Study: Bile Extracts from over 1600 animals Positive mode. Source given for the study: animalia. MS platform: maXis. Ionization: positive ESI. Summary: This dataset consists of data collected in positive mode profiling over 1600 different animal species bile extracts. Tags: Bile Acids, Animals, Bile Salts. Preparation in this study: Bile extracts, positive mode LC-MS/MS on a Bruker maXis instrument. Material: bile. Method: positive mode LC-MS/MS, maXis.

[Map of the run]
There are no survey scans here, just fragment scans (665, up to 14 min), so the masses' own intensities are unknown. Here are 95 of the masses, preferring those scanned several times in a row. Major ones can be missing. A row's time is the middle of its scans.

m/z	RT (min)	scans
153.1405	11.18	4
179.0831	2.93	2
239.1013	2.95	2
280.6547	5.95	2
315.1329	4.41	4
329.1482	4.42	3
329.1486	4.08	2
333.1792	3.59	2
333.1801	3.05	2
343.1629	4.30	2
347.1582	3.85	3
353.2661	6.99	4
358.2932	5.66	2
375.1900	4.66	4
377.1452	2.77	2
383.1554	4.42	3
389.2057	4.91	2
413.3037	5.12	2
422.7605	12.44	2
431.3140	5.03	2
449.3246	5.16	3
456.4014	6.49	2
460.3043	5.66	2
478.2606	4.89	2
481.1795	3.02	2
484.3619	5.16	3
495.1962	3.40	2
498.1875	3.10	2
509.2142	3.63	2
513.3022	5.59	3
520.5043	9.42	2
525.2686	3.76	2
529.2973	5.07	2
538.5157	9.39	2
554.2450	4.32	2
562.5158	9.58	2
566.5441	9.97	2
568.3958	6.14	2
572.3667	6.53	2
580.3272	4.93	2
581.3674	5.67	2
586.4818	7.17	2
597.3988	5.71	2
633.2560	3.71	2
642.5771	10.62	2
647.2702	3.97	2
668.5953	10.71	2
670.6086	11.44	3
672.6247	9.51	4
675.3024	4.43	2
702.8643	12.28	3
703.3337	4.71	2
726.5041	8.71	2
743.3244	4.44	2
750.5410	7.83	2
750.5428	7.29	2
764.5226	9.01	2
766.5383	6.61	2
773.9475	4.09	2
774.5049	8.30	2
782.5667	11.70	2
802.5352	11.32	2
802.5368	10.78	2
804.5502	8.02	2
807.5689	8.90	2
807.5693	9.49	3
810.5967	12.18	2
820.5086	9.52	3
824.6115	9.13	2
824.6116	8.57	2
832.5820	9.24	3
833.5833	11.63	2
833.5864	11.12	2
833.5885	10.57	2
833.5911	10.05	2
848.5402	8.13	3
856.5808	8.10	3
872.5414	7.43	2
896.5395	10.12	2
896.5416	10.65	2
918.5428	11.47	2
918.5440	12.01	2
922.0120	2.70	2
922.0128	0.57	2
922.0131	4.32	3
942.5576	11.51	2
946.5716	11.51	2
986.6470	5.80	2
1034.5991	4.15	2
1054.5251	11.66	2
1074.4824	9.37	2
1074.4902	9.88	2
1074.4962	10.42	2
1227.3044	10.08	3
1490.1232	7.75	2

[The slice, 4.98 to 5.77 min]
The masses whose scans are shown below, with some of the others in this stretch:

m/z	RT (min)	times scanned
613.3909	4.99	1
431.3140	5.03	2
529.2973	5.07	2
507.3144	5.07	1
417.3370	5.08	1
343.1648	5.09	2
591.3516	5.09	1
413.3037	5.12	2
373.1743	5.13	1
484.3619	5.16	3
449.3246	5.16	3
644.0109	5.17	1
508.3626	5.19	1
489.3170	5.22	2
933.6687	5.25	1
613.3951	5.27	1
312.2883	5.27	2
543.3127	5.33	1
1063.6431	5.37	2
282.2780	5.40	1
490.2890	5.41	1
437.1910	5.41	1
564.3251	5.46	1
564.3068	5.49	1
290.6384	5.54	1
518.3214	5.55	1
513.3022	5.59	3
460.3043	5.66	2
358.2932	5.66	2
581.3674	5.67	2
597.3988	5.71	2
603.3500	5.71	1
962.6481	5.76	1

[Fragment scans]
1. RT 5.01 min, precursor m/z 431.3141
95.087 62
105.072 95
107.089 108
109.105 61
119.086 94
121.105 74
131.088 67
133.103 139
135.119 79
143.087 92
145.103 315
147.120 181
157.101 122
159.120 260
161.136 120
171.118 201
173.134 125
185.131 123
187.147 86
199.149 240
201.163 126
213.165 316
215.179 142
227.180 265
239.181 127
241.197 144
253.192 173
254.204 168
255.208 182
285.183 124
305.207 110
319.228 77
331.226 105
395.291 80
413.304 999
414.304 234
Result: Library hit: CC(CCCC(CO)C(=O)O)C1CCC2C3C(O)CC4CC(O)CCC4(C)C3CC(O)C12C; C27H46O6; [M+H-2H2O]+. The isomer Varanic acid (CC(CCC(O)C(C)C(=O)O)C1CCC2C3C(O)CC4CC(O)CCC4(C)C3CC(O)C12C) fits about as well.
Peak formulas, by exact mass:
- 119.086 C9H11+
- 157.101 C12H13+
- 187.147 C14H19+
- 199.149 C15H19+
- 201.163 C15H21+
- 215.179 C16H23+
- 227.180 C17H23+
- 254.204 C19H26+•
- 285.183 C19H25O2+
- 319.228 C20H31O3+
- 331.226 C21H31O3+
- 413.304 C27H41O3+ (H2O lost)

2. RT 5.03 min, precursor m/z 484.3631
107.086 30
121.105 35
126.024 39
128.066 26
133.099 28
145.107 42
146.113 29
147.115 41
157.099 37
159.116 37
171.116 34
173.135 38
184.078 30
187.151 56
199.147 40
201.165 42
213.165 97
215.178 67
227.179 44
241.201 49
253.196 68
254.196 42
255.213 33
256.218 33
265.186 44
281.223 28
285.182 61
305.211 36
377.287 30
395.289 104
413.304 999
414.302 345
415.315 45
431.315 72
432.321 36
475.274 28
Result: Ion formula C27H50NO6+; adduct and structure open. Class: Steroids and steroid derivatives.
Peak formulas, by exact mass:
- 199.147 C15H19+
- 201.165 C15H21+
- 215.178 C16H23+
- 227.179 C17H23+
- 253.196 C19H25+
- 413.304 C27H41O3+
- 414.302 C26H40NO3+
- 431.315 C27H43O4+ (2 H2O + NH3 lost)

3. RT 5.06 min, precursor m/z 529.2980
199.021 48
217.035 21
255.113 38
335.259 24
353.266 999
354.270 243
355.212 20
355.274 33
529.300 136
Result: Ion C25H46NaO10+, likely [M+Na]+ of C25H46O10; structure open.
Peak formulas, by exact mass:
- 199.021 C6H8NaO6+
- 353.266 C19H38NaO4+
- 529.300 C25H46NaO10+ precursor

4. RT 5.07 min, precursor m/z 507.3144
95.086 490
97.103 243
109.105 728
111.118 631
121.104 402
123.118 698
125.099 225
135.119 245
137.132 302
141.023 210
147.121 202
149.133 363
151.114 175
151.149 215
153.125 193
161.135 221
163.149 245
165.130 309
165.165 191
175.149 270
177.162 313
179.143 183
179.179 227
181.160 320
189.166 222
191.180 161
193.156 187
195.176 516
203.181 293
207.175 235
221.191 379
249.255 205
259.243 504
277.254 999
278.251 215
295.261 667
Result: Comes out with scan 3, and together they fit one molecule, C25H46O10, as [M+Na]+ there and [M+H]+ here. The ion is then C25H47O10+.

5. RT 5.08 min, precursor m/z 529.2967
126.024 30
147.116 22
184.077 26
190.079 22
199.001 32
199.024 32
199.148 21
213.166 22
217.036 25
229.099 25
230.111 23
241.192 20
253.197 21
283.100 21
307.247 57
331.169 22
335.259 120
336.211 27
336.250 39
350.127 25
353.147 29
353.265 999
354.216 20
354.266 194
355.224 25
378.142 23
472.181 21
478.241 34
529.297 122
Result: Best ion formula, uncertain: C25H46NaO10+.
Peak formulas, by exact mass:
- 307.247 C16H35O5+
- 335.259 C21H35O3+
- 353.265 C19H38NaO4+
- 529.297 C25H46NaO10+ precursor

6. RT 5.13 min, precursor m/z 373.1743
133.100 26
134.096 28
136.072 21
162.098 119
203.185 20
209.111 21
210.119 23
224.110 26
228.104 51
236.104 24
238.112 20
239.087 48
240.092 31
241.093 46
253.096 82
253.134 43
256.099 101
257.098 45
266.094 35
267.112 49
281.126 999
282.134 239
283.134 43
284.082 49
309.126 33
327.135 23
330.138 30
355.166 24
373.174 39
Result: Best ion formula, uncertain: C20H25N2O5+.
Peak formulas, by exact mass:
- 253.096 C15H13N2O2+
- 253.134 C16H17N2O+
- 256.099 C18H12N2+•
- 267.112 C16H15N2O2+
- 281.126 C17H17N2O2+ (C3H8O3 lost)
- 282.134 C14H20NO5+ (C6H5N lost)
- 283.134 C18H19O3+ (C2H6N2O2 lost)
- 373.174 C20H25N2O5+ precursor

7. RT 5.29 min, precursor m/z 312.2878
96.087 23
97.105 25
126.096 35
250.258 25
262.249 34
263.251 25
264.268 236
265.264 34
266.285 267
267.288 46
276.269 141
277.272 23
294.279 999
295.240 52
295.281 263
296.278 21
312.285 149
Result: Ion formula C19H38NO2+; adduct and structure open. This scan alone may not settle the call.
Peak formulas, by exact mass:
- 264.268 C18H34N+ (CH4O2 lost)
- 266.285 C18H36N+ (CH2O2 lost)
- 276.269 C19H34N+ (2 H2O lost)
- 294.279 C19H36NO+ (H2O lost)

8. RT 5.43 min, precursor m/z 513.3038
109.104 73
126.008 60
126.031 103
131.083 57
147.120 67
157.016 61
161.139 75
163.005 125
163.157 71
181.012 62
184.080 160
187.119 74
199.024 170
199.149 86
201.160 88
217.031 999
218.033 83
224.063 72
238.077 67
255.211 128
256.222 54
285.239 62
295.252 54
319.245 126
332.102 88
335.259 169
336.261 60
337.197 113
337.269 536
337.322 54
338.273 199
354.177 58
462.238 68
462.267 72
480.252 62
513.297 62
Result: Best ion formula, uncertain: C25H46NaO9+. This scan alone may not settle the call.
Peak formulas, by exact mass:
- 126.031 C6H6O3+•
- 181.012 C8H5O5+
- 199.024 C8H7O6+
- 199.149 C15H19+
- 217.031 C6H10NaO7+
- 255.211 C19H27+
- 335.259 C21H35O3+
- 337.197 C17H30NaO5+
- 337.269 C19H38NaO3+
- 513.297 C25H46NaO9+ precursor

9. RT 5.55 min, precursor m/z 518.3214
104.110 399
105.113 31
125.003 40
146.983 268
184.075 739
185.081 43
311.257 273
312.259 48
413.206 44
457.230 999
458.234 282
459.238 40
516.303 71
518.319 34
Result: Ion C26H49NO7P+, likely [M+H]+ of C26H48NO7P; structure open. Much of the strong signal is not assigned to this ion.

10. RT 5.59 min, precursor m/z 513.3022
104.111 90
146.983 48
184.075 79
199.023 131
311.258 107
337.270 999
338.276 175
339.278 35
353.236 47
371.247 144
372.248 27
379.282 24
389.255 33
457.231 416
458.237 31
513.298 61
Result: Ion C25H46NaO9+, likely [M+Na]+ of C25H46O9; structure open. This scan alone may not settle the call.
Peak formulas, by exact mass:
- 199.023 C8H7O6+
- 311.258 C19H35O3+
- 337.270 C19H38NaO3+
- 513.298 C25H46NaO9+ precursor

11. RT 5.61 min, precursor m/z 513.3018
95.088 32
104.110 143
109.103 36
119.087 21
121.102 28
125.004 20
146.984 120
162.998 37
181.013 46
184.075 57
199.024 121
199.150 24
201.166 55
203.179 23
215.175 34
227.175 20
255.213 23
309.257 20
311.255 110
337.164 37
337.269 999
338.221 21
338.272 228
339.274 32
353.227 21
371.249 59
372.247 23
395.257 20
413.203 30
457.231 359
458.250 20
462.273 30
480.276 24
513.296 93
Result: Ion C25H46NaO9+, likely [M+Na]+ of C25H46O9; structure open. This scan alone may not settle the call.
Peak formulas, by exact mass:
- 181.013 C8H5O5+
- 199.024 C8H7O6+
- 311.255 C17H36NaO3+
- 337.269 C19H38NaO3+

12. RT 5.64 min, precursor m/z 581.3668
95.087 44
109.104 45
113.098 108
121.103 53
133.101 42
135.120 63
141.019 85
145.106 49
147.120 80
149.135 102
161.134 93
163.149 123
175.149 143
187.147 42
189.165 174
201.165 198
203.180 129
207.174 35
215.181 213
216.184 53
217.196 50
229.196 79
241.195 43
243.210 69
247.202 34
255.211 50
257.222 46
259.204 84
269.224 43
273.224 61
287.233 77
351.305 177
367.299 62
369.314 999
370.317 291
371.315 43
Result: Best ion formula, uncertain: C32H53O9+. This scan alone may not settle the call.
Peak formulas, by exact mass:
- 133.101 C10H13+
- 141.019 C6H5O4+
- 163.149 C12H19+
- 187.147 C14H19+
- 203.180 C15H23+
- 217.196 C16H25+
- 229.196 C17H25+
- 241.195 C18H25+
- 243.210 C18H27+
- 255.211 C19H27+
- 259.204 C18H27O+
- 351.305 C26H39+
- 367.299 C26H39O+
- 369.314 C26H41O+

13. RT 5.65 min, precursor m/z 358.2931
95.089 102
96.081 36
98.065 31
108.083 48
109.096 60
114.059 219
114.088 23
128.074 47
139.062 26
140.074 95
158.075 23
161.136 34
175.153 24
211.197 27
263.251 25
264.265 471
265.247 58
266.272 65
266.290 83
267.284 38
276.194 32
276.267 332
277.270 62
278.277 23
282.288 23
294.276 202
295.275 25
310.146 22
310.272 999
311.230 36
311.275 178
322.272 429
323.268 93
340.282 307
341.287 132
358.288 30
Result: Ion formula C20H40NO4+; adduct and structure open. This scan alone may not settle the call.
Peak formulas, by exact mass:
- 276.267 C19H34N+
- 310.272 C19H36NO2+ (CH4O2 lost)
- 322.272 C20H36NO2+ (2 H2O lost)

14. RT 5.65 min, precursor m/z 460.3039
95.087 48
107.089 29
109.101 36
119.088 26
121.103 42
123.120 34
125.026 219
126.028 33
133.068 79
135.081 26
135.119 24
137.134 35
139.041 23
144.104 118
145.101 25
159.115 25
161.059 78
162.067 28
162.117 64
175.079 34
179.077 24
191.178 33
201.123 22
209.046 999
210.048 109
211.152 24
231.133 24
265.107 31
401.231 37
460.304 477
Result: Best ion formula, uncertain: C27H42NO5+.
Peak formulas, by exact mass:
- 161.059 C10H9O2+
- 209.046 C13H7NO2+•
- 460.304 C27H42NO5+ precursor

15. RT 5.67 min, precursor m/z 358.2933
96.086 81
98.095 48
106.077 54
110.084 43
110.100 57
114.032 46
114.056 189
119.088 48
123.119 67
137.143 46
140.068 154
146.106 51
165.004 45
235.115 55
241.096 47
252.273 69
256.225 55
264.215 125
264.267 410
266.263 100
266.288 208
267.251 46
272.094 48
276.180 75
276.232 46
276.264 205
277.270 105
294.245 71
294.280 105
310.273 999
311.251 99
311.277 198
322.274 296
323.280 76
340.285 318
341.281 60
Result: Ion formula C20H40NO4+; adduct and structure open.
Peak formulas, by exact mass:
- 264.267 C18H34N+ (C2H6O4 lost)
- 276.232 C18H30NO+
- 294.280 C19H36NO+ (CH2O2 + H2O lost)
- 310.273 C19H36NO2+ (CH4O2 lost)
- 322.274 C20H36NO2+ (2 H2O lost)
- 340.285 C20H38NO3+ (H2O lost)

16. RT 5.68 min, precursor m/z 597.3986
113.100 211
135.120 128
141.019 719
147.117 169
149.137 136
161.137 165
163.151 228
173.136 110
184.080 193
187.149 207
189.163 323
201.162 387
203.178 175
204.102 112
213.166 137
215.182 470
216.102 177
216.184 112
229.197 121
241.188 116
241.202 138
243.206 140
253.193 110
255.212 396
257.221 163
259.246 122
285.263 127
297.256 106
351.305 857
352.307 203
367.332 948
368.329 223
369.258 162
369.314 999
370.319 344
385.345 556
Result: Best ion formula, uncertain: C33H57O9+.

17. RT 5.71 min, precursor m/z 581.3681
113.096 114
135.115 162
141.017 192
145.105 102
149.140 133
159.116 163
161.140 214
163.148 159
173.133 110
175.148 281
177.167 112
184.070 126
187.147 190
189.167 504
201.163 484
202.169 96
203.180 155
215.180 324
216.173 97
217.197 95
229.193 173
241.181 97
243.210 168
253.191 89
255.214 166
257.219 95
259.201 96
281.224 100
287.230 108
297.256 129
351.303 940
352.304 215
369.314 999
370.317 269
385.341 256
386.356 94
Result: Best ion formula, uncertain: C32H53O9+.
Peak formulas, by exact mass:
- 113.096 C7H13O+
- 159.116 C12H15+
- 163.148 C12H19+
- 173.133 C13H17+
- 175.148 C13H19+
- 187.147 C14H19+
- 201.163 C15H21+
- 203.180 C15H23+
- 215.180 C16H23+
- 241.181 C14H25O3+
- 243.210 C18H27+
- 297.256 C22H33+
- 351.303 C26H39+
- 369.314 C26H41O+

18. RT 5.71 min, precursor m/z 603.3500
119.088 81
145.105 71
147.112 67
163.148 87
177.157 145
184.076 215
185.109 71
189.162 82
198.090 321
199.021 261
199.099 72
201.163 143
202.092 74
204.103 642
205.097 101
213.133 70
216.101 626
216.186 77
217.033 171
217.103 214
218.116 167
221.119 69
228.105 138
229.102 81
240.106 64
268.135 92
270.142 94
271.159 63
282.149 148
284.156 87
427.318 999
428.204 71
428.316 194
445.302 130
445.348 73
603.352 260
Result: Best ion formula, uncertain: C32H52NaO9+. This scan alone may not settle the call.

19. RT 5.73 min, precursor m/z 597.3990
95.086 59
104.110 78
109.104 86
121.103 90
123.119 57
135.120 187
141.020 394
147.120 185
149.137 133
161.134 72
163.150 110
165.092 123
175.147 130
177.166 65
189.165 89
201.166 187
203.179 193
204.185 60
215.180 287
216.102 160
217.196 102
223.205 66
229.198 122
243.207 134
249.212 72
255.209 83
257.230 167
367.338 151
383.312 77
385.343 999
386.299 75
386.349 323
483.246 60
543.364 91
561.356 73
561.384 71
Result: Best ion formula, uncertain: C33H57O9+. This ion alone may not settle the call.

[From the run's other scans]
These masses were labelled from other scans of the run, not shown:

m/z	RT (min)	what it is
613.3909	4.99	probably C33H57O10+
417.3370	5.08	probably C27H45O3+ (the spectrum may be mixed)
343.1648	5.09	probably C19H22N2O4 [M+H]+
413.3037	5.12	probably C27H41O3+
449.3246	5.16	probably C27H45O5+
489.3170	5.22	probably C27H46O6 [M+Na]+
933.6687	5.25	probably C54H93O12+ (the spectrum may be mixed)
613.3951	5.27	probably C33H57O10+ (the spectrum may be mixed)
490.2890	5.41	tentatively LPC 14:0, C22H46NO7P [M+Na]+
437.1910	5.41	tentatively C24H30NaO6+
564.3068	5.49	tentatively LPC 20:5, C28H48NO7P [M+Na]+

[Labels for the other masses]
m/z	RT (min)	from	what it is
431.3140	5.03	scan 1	putatively CC(CCCC(CO)C(=O)O)C1CCC2C3C(O)CC4CC(O)CCC4(C)C3CC(O)C12C or an isomer, C27H46O6 [M+H-2H2O]+
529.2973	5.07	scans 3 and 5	probably C25H46O10 [M+Na]+
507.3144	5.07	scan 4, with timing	probably [M+H]+ of the molecule that gives 529.2973 (C25H46O10)
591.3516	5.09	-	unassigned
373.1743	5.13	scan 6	tentatively C20H25N2O5+
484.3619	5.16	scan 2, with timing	probably [M+NH4]+ of the molecule that gives 489.3170 (C27H46O6)
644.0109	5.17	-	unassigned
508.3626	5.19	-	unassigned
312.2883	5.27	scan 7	probably C19H38NO2+
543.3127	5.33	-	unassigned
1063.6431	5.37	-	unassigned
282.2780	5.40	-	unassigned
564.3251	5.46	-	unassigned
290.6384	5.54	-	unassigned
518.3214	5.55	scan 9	probably C26H48NO7P [M+H]+ (the spectrum may be mixed)
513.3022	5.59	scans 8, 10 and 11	probably C25H46O9 [M+Na]+
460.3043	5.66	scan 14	tentatively C27H42NO5+
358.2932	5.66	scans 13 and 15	probably C20H40NO4+
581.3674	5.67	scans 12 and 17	tentatively C32H53O9+
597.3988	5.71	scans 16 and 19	tentatively C33H57O9+
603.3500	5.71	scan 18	tentatively C32H52NaO9+
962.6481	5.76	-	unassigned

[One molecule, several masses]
- At 5.07 min, 2 masses probably come from one molecule, C25H46O10: 529.2973 [M+Na]+ and 507.3144 [M+H]+.
- At 5.22 min, 2 masses probably come from one molecule, C27H46O6: 489.3170 [M+Na]+ and 484.3619 [M+NH4]+.